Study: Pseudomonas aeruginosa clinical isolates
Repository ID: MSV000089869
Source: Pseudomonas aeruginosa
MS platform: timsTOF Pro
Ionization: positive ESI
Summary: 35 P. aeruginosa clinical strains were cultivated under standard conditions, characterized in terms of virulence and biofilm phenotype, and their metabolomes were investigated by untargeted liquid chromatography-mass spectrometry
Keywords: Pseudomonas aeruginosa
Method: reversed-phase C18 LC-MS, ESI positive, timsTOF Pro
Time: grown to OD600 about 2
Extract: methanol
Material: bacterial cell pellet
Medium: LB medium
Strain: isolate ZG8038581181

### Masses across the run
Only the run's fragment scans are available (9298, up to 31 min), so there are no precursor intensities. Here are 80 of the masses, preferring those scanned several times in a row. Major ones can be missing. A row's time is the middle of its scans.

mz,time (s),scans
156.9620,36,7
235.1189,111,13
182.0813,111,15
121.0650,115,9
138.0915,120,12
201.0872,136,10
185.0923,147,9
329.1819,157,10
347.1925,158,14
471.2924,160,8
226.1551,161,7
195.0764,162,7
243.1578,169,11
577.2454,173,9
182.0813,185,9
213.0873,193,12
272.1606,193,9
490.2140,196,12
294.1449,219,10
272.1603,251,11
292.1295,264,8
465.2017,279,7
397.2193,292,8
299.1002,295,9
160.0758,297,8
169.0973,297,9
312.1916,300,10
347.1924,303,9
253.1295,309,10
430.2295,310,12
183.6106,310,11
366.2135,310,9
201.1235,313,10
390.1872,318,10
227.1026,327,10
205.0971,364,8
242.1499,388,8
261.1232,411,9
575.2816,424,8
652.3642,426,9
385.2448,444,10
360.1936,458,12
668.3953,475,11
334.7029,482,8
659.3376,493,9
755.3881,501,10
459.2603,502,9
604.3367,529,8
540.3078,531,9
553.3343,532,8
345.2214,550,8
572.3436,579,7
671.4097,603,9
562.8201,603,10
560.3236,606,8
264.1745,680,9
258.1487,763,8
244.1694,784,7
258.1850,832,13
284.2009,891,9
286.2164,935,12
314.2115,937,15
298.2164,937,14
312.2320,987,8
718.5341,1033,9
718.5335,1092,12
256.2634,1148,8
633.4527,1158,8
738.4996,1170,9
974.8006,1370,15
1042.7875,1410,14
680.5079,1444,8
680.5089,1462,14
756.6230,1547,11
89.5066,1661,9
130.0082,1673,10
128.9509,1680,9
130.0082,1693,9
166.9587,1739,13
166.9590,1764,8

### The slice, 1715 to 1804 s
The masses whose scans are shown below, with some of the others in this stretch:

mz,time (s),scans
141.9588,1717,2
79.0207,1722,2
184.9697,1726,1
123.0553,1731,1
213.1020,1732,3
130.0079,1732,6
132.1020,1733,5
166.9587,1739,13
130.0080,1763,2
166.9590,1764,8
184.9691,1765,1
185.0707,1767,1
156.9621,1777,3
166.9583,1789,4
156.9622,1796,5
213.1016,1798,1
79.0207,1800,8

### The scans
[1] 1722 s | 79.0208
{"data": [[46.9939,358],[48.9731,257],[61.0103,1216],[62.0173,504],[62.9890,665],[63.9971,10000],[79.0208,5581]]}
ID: Likely Dimethyl sulfoxide, C[S+](C)[O-] (C2H6OS, [M+H]+). Estimated probability 0.78.
Peak assignments:
- 79.0208 precursor
- 62.9890 CH3OS+ (loss of CH4)
- 61.0103 C2H5S+ (loss of H2O)
Structure candidates for C2H6OS [M+H]+, most likely first:
- Dimethyl sulfoxide, C[S+](C)[O-], p=0.78
- something else, p=0.22

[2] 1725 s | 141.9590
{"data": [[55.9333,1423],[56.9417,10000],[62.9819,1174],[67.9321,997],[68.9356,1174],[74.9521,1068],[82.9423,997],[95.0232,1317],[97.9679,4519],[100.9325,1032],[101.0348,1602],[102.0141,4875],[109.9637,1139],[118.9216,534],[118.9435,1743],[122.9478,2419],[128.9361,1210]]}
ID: Reads as inorganic or metal-containing ion. Estimated probability 0.80.

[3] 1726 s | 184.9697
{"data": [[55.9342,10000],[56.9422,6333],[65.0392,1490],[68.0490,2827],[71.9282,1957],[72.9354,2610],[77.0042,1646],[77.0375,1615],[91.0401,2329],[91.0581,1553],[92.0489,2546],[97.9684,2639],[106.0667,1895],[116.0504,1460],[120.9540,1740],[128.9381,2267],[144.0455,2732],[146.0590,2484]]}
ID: Mass differences fit CH2O2 + H2O to 120.9540.

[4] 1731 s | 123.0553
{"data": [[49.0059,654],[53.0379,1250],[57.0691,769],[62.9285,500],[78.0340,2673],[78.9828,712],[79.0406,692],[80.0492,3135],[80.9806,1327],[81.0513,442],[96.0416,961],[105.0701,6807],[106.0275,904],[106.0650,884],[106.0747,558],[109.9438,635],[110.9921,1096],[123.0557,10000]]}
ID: The ion is C6H7N2O+. A better scan would help confirm this.

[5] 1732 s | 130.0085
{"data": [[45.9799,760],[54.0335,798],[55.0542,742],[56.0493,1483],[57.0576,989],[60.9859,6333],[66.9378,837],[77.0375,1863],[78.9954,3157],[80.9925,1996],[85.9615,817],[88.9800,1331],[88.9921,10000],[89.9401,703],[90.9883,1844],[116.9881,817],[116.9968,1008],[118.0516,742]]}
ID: Low-mass fragments fit 54.0335 C3H4N+.

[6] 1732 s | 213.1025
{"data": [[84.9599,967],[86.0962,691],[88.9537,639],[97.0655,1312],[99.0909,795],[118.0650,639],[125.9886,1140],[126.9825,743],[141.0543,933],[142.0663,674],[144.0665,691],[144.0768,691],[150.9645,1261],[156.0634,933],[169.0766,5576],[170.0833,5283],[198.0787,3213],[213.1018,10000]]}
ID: Tentatively Harmine, COc1ccc2c(c1)[nH]c1c(C)nccc12 (C13H12N2O, [M+H]+). Estimated probability 0.58.
Peak assignments:
- 213.1018 precursor
- 198.0787 C12H10N2O+•
- 170.0833 C11H10N2+•
- 169.0766 C11H9N2+ (loss of C2H4O)
- 118.0650 C8H8N+ (loss of C5H5NO)
- 97.0655 C6H9O+ (loss of C7H4N2)
Structure candidates for C13H12N2O [M+H]+, most likely first:
- Harmine, COc1ccc2c(c1)[nH]c1c(C)nccc12, p=0.58
- 6-Methoxyharman, COc1ccc2[nH]c3c(C)nccc3c2c1, p=0.09
- something else, p=0.33

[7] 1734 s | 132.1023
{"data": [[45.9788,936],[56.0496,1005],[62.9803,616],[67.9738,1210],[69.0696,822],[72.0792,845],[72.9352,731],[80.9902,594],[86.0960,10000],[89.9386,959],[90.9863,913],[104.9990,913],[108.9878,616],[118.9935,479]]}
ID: Likely formula C6H13NO2 ([M+H]+, ion C6H14NO2+). Estimated probability 0.87. Class: Carboxylic acids and derivatives.
Peak assignments:
- 86.0960 C5H12N+ (loss of CH2O2)
- 69.0696 C5H9+ (loss of CH5NO2)
- 56.0496 C3H6N+ (loss of C3H8O2)
Structure candidates for C6H13NO2 [M+H]+, most likely first:
- Isoleucine, CCC(C)C(N)C(=O)O, p=0.19
- Leucine, CC(C)CC(N)C(=O)O, p=0.07
- something else, p=0.74

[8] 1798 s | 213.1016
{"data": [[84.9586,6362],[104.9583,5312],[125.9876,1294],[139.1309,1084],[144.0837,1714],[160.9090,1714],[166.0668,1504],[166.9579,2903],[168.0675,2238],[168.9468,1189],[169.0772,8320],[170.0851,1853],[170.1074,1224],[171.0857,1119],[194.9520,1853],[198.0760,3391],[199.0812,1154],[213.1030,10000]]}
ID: The ion is C13H13N2O+. A better scan would help confirm this. Some main peaks are unassigned, so the spectrum may be mixed.

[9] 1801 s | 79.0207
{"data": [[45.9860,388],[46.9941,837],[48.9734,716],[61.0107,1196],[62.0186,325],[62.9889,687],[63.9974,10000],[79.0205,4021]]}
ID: Likely Dimethyl sulfoxide, C[S+](C)[O-] (C2H6OS, [M+H]+). Estimated probability 0.78.
Peak assignments:
- 79.0205 precursor
- 61.0107 C2H5S+ (loss of H2O)
- 48.9734 HOS+ (loss of C2H6)
- 46.9941 CH3S+ (loss of CH4O)
Structure candidates for C2H6OS [M+H]+, most likely first:
- Dimethyl sulfoxide, C[S+](C)[O-], p=0.78
- something else, p=0.22

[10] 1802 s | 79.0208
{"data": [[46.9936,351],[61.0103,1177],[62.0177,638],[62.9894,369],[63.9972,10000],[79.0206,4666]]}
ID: Likely Dimethyl sulfoxide, C[S+](C)[O-] (C2H6OS, [M+H]+). Estimated probability 0.78.
Peak assignments:
- 79.0206 precursor
- 61.0103 C2H5S+ (loss of H2O)
Structure candidates for C2H6OS [M+H]+, most likely first:
- Dimethyl sulfoxide, C[S+](C)[O-], p=0.78
- something else, p=0.22

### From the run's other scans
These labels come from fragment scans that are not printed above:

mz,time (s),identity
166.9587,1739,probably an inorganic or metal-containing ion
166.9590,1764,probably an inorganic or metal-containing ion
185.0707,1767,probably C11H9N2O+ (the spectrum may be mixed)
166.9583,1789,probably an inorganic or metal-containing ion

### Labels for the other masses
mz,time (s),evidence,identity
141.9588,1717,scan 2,probably an inorganic or metal-containing ion
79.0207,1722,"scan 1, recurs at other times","likely Dimethyl sulfoxide, C2H6OS [M+H]+, usually a lab contaminant (perhaps background, or a peak's tail)"
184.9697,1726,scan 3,unlabelled
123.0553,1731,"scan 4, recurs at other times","probably C6H7N2O+ (perhaps background, or a peak's tail)"
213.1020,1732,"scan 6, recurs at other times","tentatively Harmine, C13H12N2O [M+H]+ (perhaps background, or a peak's tail)"
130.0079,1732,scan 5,unlabelled
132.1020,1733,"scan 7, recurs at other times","probably C6H13NO2 [M+H]+ (perhaps background, or a peak's tail)"
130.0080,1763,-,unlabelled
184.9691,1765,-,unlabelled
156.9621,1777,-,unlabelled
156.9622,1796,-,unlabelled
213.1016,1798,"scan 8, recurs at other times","probably C13H13N2O+ (the spectrum may be mixed) (perhaps background, or a peak's tail)"
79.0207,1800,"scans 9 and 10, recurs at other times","likely Dimethyl sulfoxide, C2H6OS [M+H]+, usually a lab contaminant (perhaps background, or a peak's tail)"